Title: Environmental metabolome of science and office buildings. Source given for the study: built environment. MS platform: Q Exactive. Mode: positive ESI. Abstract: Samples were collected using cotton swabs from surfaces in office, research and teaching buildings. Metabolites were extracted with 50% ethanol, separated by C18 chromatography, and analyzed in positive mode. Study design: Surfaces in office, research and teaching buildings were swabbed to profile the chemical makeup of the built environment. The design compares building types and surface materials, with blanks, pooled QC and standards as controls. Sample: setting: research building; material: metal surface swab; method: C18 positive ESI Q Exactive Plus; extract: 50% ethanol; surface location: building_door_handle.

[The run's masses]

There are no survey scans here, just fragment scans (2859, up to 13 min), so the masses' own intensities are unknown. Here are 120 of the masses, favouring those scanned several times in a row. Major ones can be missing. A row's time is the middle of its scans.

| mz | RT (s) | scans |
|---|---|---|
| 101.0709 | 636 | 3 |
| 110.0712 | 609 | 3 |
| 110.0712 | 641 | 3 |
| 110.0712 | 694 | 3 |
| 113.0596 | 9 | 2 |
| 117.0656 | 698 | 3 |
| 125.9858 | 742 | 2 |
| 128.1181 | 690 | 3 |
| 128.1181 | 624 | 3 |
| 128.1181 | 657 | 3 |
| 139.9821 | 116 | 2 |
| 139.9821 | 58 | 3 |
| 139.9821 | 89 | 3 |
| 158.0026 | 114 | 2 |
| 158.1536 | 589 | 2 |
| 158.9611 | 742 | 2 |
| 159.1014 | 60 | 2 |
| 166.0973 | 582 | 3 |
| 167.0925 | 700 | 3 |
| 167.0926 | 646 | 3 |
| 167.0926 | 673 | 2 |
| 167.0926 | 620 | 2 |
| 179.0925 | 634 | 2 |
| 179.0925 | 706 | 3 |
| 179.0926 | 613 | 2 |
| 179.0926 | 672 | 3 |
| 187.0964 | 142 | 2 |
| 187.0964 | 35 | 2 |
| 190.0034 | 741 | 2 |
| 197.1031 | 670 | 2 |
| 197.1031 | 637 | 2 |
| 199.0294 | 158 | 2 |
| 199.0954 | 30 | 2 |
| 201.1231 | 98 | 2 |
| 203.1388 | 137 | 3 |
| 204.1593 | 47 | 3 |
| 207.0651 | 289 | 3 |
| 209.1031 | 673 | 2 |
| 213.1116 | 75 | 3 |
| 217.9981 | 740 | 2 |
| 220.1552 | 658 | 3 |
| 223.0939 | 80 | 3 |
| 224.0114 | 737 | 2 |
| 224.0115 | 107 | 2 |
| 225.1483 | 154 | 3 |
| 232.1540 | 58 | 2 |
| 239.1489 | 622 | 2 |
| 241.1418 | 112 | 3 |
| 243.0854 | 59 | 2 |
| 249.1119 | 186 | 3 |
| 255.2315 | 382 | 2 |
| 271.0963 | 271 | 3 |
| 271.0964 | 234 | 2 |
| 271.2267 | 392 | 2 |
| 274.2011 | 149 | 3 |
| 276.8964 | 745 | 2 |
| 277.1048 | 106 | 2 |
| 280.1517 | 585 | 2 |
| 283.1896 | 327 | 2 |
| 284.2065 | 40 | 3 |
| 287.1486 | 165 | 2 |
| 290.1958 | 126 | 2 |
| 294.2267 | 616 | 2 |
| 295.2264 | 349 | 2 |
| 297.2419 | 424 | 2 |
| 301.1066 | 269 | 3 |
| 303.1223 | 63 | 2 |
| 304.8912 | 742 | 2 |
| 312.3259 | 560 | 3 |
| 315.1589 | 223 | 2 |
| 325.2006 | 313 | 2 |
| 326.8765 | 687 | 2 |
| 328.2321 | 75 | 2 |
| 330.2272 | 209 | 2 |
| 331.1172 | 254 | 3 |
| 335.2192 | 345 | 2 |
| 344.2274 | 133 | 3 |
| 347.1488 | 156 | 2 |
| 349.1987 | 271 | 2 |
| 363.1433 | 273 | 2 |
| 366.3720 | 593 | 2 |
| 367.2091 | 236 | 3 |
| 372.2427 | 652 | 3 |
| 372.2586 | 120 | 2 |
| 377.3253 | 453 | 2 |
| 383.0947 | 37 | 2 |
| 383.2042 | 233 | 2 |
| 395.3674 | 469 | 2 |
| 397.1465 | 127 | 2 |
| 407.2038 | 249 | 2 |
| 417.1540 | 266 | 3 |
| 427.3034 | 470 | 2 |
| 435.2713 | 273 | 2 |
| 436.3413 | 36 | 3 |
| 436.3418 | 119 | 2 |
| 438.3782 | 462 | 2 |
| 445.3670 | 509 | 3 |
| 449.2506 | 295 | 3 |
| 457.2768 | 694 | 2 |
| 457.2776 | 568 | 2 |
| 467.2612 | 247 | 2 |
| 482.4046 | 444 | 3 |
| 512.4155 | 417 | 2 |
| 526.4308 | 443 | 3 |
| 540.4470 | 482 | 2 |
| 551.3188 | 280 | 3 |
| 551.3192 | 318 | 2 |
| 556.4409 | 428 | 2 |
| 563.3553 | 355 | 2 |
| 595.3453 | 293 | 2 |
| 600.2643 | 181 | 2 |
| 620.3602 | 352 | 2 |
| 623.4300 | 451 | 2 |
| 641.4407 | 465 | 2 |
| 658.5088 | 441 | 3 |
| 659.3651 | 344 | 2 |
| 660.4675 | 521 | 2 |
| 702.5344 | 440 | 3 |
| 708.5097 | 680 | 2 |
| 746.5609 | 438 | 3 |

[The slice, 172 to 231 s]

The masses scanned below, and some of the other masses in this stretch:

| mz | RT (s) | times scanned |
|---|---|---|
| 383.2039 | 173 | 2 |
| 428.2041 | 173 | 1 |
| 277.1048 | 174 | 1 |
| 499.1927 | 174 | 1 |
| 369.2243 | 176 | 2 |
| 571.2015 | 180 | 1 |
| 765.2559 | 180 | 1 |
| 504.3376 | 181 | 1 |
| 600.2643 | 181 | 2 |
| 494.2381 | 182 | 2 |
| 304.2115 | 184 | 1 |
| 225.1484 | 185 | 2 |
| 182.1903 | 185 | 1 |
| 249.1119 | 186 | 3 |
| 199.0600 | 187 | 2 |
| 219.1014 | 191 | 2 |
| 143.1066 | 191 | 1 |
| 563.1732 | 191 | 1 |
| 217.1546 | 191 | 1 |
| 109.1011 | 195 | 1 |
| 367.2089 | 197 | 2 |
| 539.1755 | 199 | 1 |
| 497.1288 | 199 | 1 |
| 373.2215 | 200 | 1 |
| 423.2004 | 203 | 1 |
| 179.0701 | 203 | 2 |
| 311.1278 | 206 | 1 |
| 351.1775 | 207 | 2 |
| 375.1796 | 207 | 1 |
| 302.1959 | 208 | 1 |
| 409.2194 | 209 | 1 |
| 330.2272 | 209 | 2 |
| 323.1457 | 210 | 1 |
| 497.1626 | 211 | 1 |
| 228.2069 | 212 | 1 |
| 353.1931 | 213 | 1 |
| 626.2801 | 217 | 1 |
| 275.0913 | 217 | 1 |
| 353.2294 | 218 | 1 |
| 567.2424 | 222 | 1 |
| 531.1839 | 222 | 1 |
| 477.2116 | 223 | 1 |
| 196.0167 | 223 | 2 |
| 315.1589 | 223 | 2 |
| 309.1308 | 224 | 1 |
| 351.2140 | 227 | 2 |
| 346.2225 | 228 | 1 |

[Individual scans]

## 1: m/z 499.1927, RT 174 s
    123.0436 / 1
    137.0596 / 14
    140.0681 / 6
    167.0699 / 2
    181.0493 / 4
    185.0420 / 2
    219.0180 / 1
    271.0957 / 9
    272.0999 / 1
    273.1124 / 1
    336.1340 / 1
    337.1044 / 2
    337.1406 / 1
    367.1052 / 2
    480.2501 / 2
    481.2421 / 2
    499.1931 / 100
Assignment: Likely formula C25H32O9 ([M+Na]+, ion C25H32NaO9+). Estimated probability 0.97.
Assigned peaks: 499.1931 C25H32NaO9+ (precursor); 337.1406 C19H22NaO4+ (loss of C6H10O5); 337.1044 C18H18NaO5+ (loss of C7H14O4); 273.1124 C16H17O4+; 271.0957 C16H15O4+; 185.0420 C6H10NaO5+; 181.0493 C9H9O4+; 167.0699 C9H11O3+; 137.0596 C8H9O2+; 123.0436 C7H7O2+

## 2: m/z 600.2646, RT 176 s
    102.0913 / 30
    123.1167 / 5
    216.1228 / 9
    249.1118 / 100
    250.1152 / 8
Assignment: Ion formula C28H42NO13+; adduct and structure open. Estimated probability 1.00. Class: Lignan glycosides.
Assigned peaks: 249.1118 C14H17O4+; 216.1228 C10H18NO4+; 123.1167 C9H15+

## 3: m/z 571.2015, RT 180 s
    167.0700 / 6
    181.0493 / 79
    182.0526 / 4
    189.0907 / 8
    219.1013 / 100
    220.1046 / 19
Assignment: Likely formula C26H34O14 ([M+H]+, ion C26H35O14+). Estimated probability 0.96.
Assigned peaks: 219.1013 C13H15O3+; 189.0907 C12H13O2+; 181.0493 C9H9O4+; 167.0700 C9H11O3+

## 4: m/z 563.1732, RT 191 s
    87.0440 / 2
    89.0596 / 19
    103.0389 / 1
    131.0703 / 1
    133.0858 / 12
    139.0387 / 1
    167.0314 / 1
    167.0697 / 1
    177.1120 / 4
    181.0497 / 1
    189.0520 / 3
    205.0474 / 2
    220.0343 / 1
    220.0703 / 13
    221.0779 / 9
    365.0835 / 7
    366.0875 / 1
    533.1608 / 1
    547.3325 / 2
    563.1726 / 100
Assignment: Likely formula C25H32O13 ([M+Na]+, ion C25H32NaO13+). Estimated probability 0.98. Class: Tannins.
Assigned peaks: 563.1726 C25H32NaO13+ (precursor); 533.1608 C24H30NaO12+ (loss of CH2O); 365.0835 C15H18NaO9+ (loss of C10H14O4); 221.0779 C10H14NaO4+; 220.0703 C10H13NaO4+•; 205.0474 C9H10NaO4+; 189.0520 C9H10NaO3+; 181.0497 C9H9O4+; 177.1120 C8H17O4+; 167.0697 C9H11O3+; 167.0314 C6H8NaO4+; 139.0387 C7H7O3+; 133.0858 C6H13O3+; 131.0703 C6H11O3+; 103.0389 C4H7O3+; 89.0596 C4H9O2+; 87.0440 C4H7O2+

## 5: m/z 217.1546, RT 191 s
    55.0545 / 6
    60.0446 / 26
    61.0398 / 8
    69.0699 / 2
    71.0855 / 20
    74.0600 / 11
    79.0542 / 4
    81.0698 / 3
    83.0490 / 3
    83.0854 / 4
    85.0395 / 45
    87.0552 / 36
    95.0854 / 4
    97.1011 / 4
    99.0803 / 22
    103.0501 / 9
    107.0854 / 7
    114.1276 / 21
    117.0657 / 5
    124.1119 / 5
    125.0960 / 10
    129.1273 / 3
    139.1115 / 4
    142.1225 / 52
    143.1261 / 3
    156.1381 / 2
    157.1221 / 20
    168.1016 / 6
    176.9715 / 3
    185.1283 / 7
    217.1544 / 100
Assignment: Level 3: related to the [M+NH4]+ ion of prima-1, O=C1C2CCN(CC2)C1(CO)CO, with +CH2 (+14.0157 Da). 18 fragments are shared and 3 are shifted. Likely C10H17NO3, observed as [M+NH4]+. Suggests one more CH2 (methylated form or homolog). The scaffold is a hypothesis.
Assigned peaks: 217.1544 C10H21N2O3+ (precursor); 185.1283 C9H17N2O2+ (loss of CH4O); 168.1016 C9H14NO2+; 157.1221 C9H17O2+ (loss of CH4N2O); 156.1381 C9H18NO+ (loss of CH3NO2); 142.1225 C8H16NO+ (loss of C2H5NO2); 139.1115 C9H15O+ (loss of CH6N2O2); 125.0960 C8H13O+ (loss of C2H8N2O2); 124.1119 C8H14N+ (loss of C2H7NO3); 114.1276 C7H16N+ (loss of C3H5NO3); 107.0854 C8H11+; 103.0501 C3H7N2O2+ (loss of C7H14O); 99.0803 C6H11O+ (loss of C4H10N2O2); 97.1011 C7H13+ (loss of C3H8N2O3); 95.0854 C7H11+ (loss of C3H10N2O3); 87.0552 C3H7N2O+ (loss of C7H14O2); 85.0395 C3H5N2O+ (loss of C7H16O2); 83.0854 C6H11+ (loss of C4H10N2O3); 83.0490 C5H7O+ (loss of C5H14N2O2); 81.0698 C6H9+ (loss of C4H12N2O3); 79.0542 C6H7+; 74.0600 C3H8NO+ (loss of C7H13NO2); 71.0855 C5H11+ (loss of C5H10N2O3); 69.0699 C5H9+ (loss of C5H12N2O3); 60.0446 C2H6NO+ (loss of C8H15NO2); 55.0545 C4H7+ (loss of C6H14N2O3)

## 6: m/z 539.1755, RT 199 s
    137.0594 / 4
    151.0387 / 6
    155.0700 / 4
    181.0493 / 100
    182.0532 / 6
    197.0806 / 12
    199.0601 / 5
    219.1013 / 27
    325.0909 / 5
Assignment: Likely formula C25H30O13 ([M+H]+, ion C25H31O13+). Estimated probability 0.99. Class: Tannins.
Assigned peaks: 325.0909 C15H17O8+; 219.1013 C13H15O3+; 199.0601 C9H11O5+; 197.0806 C10H13O4+; 181.0493 C9H9O4+; 155.0700 C8H11O3+; 151.0387 C8H7O3+; 137.0594 C8H9O2+
Possible structures for C25H30O13 [M+H]+ (probability): COc1cc(C(=O)CCO)ccc1OC1OC(COC(=O)c2cc(OC)c(O)c(OC)c2)C(O)C(O)C1O (in silico), p=0.09; COc1cc(C(=O)CCOC2OC(COC(=O)c3cc(OC)c(O)c(OC)c3)C(O)C(O)C2O)ccc1O (in silico), p=0.03; something else, p=0.88

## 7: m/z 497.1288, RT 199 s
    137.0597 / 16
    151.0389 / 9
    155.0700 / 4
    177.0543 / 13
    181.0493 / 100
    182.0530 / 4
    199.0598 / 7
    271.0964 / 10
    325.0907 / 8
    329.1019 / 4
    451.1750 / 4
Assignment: Likely formula C22H24O13 ([M+H]+, ion C22H25O13+). Estimated probability 0.99. Class: Tannins.
Assigned peaks: 329.1019 C18H17O6+ (loss of C4H8O7); 325.0907 C15H17O8+ (loss of C7H8O5); 271.0964 C16H15O4+; 199.0598 C9H11O5+; 181.0493 C9H9O4+; 177.0543 C10H9O3+; 155.0700 C8H11O3+; 151.0389 C8H7O3+; 137.0597 C8H9O2+
Possible structures for C22H24O13 [M+H]+ (probability): COc1cc(C(=O)OCC2OC(Oc3ccc(O)c(C(=O)O)c3)C(O)C(O)C2O)cc(OC)c1O, p=0.26; something else, p=0.74

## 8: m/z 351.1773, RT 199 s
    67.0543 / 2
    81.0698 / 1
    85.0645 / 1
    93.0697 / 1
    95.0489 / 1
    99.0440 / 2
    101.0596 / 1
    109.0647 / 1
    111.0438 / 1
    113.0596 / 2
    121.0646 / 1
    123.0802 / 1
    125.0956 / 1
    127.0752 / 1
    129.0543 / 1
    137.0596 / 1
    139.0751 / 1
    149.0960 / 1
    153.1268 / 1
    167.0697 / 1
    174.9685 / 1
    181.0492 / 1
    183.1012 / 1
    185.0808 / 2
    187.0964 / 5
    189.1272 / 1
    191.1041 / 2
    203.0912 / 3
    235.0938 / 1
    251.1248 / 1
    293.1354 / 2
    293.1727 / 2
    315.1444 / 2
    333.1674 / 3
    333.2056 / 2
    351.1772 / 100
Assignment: Likely formula C17H28O6 ([M+Na]+, ion C17H28NaO6+). Estimated probability 0.95.
Assigned peaks: 351.1772 C17H28NaO6+ (precursor); 333.1674 C17H26NaO5+ (loss of H2O); 293.1727 C15H26NaO4+ (loss of C2H2O2); 293.1354 C14H22NaO5+ (loss of C3H6O); 251.1248 C12H20NaO4+ (loss of C5H8O2); 235.0938 C11H16NaO4+ (loss of C6H12O2); 203.0912 C9H15O5+ (loss of C8H13NaO); 191.1041 C10H16NaO2+ (loss of C7H12O4); 189.1272 C13H17O+; 187.0964 C9H15O4+ (loss of C8H13NaO2); 185.0808 C9H13O4+ (loss of C8H15NaO2); 183.1012 C10H15O3+ (loss of C7H13NaO3); 181.0492 C9H9O4+; 167.0697 C9H11O3+ (loss of C8H17NaO3); 153.1268 C10H17O+ (loss of C7H11NaO5); 149.0960 C10H13O+; 139.0751 C8H11O2+; 137.0596 C8H9O2+; 129.0543 C6H9O3+; 127.0752 C7H11O2+; 125.0956 C8H13O+; 123.0802 C8H11O+; 121.0646 C8H9O+; 113.0596 C6H9O2+; 111.0438 C6H7O2+; 109.0647 C7H9O+; 101.0596 C5H9O2+; 99.0440 C5H7O2+; 95.0489 C6H7O+; 93.0697 C7H9+; 85.0645 C5H9O+; 81.0698 C6H9+; 67.0543 C5H7+

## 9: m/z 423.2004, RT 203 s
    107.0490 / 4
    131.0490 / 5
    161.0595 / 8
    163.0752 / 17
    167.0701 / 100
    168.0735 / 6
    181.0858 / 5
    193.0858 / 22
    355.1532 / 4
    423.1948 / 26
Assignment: Ion formula C22H31O8+; adduct and structure open. Estimated probability 1.00. Class: Dibenzylbutane lignans.
Assigned peaks: 355.1532 C21H23O5+; 193.0858 C11H13O3+; 181.0858 C10H13O3+; 167.0701 C9H11O3+; 163.0752 C10H11O2+; 161.0595 C10H9O2+; 131.0490 C9H7O+; 107.0490 C7H7O+

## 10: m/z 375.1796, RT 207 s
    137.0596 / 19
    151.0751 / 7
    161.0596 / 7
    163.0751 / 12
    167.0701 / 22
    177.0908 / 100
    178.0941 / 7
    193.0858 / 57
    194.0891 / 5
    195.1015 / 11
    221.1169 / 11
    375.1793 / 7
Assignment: Ion formula C21H27O6+; adduct and structure open. Estimated probability 0.97.
Assigned peaks: 375.1793 C21H27O6+ (precursor); 221.1169 C13H17O3+ (loss of C8H10O3); 195.1015 C11H15O3+ (loss of C10H12O3); 193.0858 C11H13O3+ (loss of C10H14O3); 177.0908 C11H13O2+ (loss of C10H14O4); 167.0701 C9H11O3+; 163.0751 C10H11O2+; 161.0596 C10H9O2+; 151.0751 C9H11O2+; 137.0596 C8H9O2+

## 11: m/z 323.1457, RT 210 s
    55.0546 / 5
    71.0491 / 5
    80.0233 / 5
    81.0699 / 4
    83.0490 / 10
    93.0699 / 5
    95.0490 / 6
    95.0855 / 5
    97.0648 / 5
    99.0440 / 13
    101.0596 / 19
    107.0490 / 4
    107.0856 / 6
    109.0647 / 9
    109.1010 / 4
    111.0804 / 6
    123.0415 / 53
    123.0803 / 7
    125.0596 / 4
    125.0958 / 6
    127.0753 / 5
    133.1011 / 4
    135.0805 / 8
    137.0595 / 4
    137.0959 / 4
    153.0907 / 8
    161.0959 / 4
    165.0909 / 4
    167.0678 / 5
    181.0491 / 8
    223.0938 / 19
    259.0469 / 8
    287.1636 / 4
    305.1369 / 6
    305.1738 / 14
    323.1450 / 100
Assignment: Likely formula C15H24O6 ([M+Na]+, ion C15H24NaO6+). Estimated probability 0.90.
Assigned peaks: 323.1450 C15H24NaO6+ (precursor); 223.0938 C10H16NaO4+ (loss of C5H8O2); 181.0491 C9H9O4+; 167.0678 C7H12NaO3+ (loss of C8H12O3); 165.0909 C10H13O2+ (loss of C5H11NaO4); 161.0959 C11H13O+; 153.0907 C9H13O2+ (loss of C6H11NaO4); 137.0959 C9H13O+ (loss of C6H11NaO5); 137.0595 C8H9O2+ (loss of C7H15NaO4); 135.0805 C9H11O+ (loss of C6H13NaO5); 133.1011 C10H13+ (loss of C5H11NaO6); 127.0753 C7H11O2+ (loss of C8H13NaO4); 125.0958 C8H13O+ (loss of C7H11NaO5); 125.0596 C7H9O2+ (loss of C8H15NaO4); 123.0803 C8H11O+; 123.0415 C5H8NaO2+; 111.0804 C7H11O+; 109.1010 C8H13+; 109.0647 C7H9O+; 107.0856 C8H11+; 107.0490 C7H7O+; 101.0596 C5H9O2+; 99.0440 C5H7O2+; 97.0648 C6H9O+; 95.0855 C7H11+; 95.0490 C6H7O+; 93.0699 C7H9+; 83.0490 C5H7O+; 81.0699 C6H9+; 71.0491 C4H7O+; 55.0546 C4H7+

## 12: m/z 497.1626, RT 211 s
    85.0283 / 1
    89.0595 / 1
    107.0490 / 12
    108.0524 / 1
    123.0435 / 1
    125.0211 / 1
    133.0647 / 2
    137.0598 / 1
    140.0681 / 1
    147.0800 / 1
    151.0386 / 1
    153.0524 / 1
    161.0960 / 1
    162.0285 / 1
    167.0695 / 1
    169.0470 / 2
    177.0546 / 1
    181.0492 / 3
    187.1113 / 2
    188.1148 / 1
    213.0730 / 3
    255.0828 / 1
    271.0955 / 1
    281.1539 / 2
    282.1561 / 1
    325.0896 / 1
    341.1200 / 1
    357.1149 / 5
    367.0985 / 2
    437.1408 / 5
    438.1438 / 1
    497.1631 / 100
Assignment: Likely formula C21H30O12 ([M+Na]+, ion C21H30NaO12+). Estimated probability 0.99.
Assigned peaks: 497.1631 C21H30NaO12+ (precursor); 437.1408 C19H26NaO10+ (loss of C2H4O2); 367.0985 C15H20NaO9+ (loss of C6H10O3); 357.1149 C14H22NaO9+ (loss of C7H8O3); 341.1200 C14H22NaO8+ (loss of C7H8O4); 325.0896 C13H18NaO8+ (loss of C8H12O4); 281.1539 C19H21O2+; 271.0955 C16H15O4+; 255.0828 C10H16NaO6+; 213.0730 C8H14NaO5+; 187.1113 C13H15O+; 181.0492 C9H9O4+; 177.0546 C10H9O3+; 169.0470 C6H10NaO4+; 167.0695 C9H11O3+; 161.0960 C11H13O+; 153.0524 C6H10NaO3+; 151.0386 C8H7O3+; 147.0800 C10H11O+; 137.0598 C8H9O2+; 133.0647 C9H9O+; 125.0211 C4H6NaO3+; 123.0435 C7H7O2+; 107.0490 C7H7O+; 89.0595 C4H9O2+; 85.0283 C4H5O2+

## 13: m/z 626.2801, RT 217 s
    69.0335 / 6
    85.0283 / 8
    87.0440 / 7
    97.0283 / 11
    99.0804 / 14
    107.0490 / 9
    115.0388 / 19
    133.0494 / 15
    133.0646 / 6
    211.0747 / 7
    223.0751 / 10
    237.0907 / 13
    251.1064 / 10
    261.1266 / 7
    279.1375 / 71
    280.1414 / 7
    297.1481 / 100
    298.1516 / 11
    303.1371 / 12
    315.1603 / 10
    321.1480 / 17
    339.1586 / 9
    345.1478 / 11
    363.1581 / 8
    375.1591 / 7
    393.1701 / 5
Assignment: Likely formula C30H40O13 ([M+NH4]+, ion C30H44NO13+). Estimated probability 0.99. Class: Lignan glycosides.
Assigned peaks: 339.1586 C21H23O4+; 321.1480 C21H21O3+; 303.1371 C21H19O2+; 297.1481 C19H21O3+; 279.1375 C19H19O2+; 261.1266 C19H17O+; 251.1064 C17H15O2+; 237.0907 C16H13O2+; 223.0751 C15H11O2+; 211.0747 C14H11O2+; 133.0646 C9H9O+; 133.0494 C5H9O4+; 115.0388 C5H7O3+; 107.0490 C7H7O+; 99.0804 C6H11O+; 97.0283 C5H5O2+; 87.0440 C4H7O2+; 85.0283 C4H5O2+; 69.0335 C4H5O+

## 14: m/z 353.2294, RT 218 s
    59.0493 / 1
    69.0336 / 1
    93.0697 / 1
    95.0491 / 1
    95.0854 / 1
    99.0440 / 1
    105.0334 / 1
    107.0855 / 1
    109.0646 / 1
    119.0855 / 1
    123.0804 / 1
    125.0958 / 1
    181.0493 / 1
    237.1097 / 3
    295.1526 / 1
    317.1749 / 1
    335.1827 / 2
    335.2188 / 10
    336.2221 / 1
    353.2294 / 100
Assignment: Likely formula C18H34O5 ([M+Na]+, ion C18H34NaO5+). Estimated probability 0.97.
Assigned peaks: 353.2294 C18H34NaO5+ (precursor); 335.2188 C18H32NaO4+ (loss of H2O); 237.1097 C11H18NaO4+ (loss of C7H16O); 125.0958 C8H13O+; 123.0804 C8H11O+; 119.0855 C9H11+; 109.0646 C7H9O+; 107.0855 C8H11+; 105.0334 C7H5O+; 99.0440 C5H7O2+; 95.0854 C7H11+; 95.0491 C6H7O+; 93.0697 C7H9+; 69.0336 C4H5O+; 59.0493 C3H7O+

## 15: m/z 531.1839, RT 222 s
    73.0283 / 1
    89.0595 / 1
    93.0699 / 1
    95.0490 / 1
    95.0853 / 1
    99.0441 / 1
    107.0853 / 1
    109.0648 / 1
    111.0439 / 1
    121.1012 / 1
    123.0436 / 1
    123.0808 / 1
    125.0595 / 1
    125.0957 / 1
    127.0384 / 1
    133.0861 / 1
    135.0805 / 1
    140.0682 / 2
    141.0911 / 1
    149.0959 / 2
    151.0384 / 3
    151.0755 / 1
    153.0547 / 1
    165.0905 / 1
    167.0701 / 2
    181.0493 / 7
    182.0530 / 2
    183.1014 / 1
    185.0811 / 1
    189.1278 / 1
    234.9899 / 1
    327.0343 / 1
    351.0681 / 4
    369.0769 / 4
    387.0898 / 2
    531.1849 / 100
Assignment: Likely formula C25H32O11 ([M+Na]+, ion C25H32NaO11+). Estimated probability 0.75.
Assigned peaks: 531.1849 C25H32NaO11+ (precursor); 387.0898 C14H20NaO11+ (loss of C11H12); 351.0681 C14H16NaO9+ (loss of C11H16O2); 327.0343 C13H11O10+; 189.1278 C13H17O+; 185.0811 C9H13O4+; 183.1014 C10H15O3+; 181.0493 C9H9O4+; 167.0701 C9H11O3+; 165.0905 C10H13O2+; 153.0547 C8H9O3+; 151.0755 C9H11O2+; 151.0384 C8H7O3+; 149.0959 C10H13O+; 141.0911 C8H13O2+; 135.0805 C9H11O+; 133.0861 C6H13O3+; 127.0384 C6H7O3+; 125.0957 C8H13O+; 125.0595 C7H9O2+; 123.0808 C8H11O+; 123.0436 C7H7O2+; 121.1012 C9H13+; 111.0439 C6H7O2+; 109.0648 C7H9O+; 107.0853 C8H11+; 99.0441 C5H7O2+; 95.0853 C7H11+; 95.0490 C6H7O+; 93.0699 C7H9+; 89.0595 C4H9O2+; 73.0283 C3H5O2+

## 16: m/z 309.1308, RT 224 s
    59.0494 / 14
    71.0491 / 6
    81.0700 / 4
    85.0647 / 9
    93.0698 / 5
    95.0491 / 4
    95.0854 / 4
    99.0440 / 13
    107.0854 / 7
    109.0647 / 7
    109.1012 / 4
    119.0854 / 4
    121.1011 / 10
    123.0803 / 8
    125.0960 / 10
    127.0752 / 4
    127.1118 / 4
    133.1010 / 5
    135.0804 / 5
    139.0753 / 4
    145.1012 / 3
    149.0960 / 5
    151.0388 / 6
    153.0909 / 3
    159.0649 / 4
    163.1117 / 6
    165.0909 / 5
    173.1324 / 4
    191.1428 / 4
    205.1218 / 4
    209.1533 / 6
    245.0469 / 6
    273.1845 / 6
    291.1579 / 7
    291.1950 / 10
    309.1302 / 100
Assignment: Tentative composition C14H22NaO6+. Estimated probability 0.57.
Assigned peaks: 309.1302 C14H22NaO6+ (precursor); 205.1218 C13H17O2+; 191.1428 C13H19O+ (loss of CH3NaO5); 173.1324 C13H17+; 165.0909 C10H13O2+ (loss of C4H9NaO4); 163.1117 C11H15O+ (loss of C3H7NaO5); 159.0649 C7H11O4+ (loss of C7H11NaO2); 153.0909 C9H13O2+ (loss of C5H9NaO4); 151.0388 C8H7O3+; 149.0960 C10H13O+ (loss of C4H9NaO5); 145.1012 C11H13+; 139.0753 C8H11O2+ (loss of C6H11NaO4); 135.0804 C9H11O+ (loss of C5H11NaO5); 133.1010 C10H13+ (loss of C4H9NaO6); 127.1118 C8H15O+ (loss of C6H7NaO5); 127.0752 C7H11O2+ (loss of C7H11NaO4); 125.0960 C8H13O+ (loss of C6H9NaO5); 123.0803 C8H11O+ (loss of C6H11NaO5); 121.1011 C9H13+ (loss of C5H9NaO6); 119.0854 C9H11+ (loss of C5H11NaO6); 109.1012 C8H13+; 109.0647 C7H9O+; 107.0854 C8H11+; 99.0440 C5H7O2+; 95.0854 C7H11+; 95.0491 C6H7O+; 93.0698 C7H9+; 85.0647 C5H9O+; 81.0700 C6H9+; 71.0491 C4H7O+; 59.0494 C3H7O+

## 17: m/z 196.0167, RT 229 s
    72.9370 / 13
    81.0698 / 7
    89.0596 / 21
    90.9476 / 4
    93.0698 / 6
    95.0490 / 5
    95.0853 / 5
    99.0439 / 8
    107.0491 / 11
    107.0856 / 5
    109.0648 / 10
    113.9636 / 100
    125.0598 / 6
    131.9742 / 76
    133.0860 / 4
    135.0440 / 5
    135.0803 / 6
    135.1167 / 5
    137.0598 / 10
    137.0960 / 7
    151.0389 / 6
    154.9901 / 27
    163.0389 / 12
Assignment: Reads as iron adduct ion (FeC6H10N3O+). Estimated probability 0.73.

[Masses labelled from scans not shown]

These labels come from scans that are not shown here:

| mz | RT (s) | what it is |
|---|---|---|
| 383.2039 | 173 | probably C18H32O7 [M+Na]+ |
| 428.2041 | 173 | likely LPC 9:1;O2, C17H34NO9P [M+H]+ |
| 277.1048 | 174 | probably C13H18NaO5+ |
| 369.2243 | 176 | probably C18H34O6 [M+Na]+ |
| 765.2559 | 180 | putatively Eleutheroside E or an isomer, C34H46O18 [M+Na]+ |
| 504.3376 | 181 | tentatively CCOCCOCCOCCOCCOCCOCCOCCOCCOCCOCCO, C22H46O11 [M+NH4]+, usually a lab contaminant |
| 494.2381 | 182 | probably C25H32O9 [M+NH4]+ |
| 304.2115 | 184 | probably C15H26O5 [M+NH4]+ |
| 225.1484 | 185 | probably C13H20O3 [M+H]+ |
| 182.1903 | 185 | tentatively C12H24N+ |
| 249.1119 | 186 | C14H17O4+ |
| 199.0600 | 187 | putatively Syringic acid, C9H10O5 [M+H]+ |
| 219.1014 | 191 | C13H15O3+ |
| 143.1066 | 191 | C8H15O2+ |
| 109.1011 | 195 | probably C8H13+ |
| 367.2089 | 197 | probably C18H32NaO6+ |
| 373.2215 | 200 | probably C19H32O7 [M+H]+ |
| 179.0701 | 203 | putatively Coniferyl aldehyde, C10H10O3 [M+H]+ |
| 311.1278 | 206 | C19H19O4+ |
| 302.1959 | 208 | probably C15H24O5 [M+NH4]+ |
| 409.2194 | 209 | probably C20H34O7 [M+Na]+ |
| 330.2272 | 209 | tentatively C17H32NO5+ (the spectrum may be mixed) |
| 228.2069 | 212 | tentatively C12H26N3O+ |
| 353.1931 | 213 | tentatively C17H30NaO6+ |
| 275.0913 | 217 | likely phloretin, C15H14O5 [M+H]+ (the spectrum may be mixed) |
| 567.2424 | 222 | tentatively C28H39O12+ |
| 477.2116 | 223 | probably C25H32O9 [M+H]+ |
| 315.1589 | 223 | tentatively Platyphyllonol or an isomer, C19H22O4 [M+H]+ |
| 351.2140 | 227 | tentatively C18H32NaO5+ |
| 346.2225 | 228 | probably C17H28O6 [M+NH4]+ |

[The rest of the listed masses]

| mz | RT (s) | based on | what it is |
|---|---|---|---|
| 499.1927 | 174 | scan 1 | probably C25H32O9 [M+Na]+ |
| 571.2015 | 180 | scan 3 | probably C26H34O14 [M+H]+ |
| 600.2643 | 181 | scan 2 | C28H42NO13+ |
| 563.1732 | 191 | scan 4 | probably C25H32O13 [M+Na]+ |
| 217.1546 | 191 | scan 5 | probably C10H17NO3 [M+NH4]+ |
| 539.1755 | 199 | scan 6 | probably C25H30O13 [M+H]+ |
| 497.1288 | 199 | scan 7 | probably C22H24O13 [M+H]+ |
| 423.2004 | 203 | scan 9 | C22H31O8+ |
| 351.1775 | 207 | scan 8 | probably C17H28O6 [M+Na]+ |
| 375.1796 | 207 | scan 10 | C21H27O6+ |
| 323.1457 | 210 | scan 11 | probably C15H24O6 [M+Na]+ |
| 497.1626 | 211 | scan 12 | probably C21H30O12 [M+Na]+ |
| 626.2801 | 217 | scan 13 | probably C30H40O13 [M+NH4]+ |
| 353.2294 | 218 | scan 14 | probably C18H34O5 [M+Na]+ |
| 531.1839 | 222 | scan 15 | probably C25H32O11 [M+Na]+ |
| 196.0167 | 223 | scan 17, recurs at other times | probably an iron adduct ion (perhaps background, or a peak's tail) |
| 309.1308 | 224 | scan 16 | tentatively C14H22NaO6+ |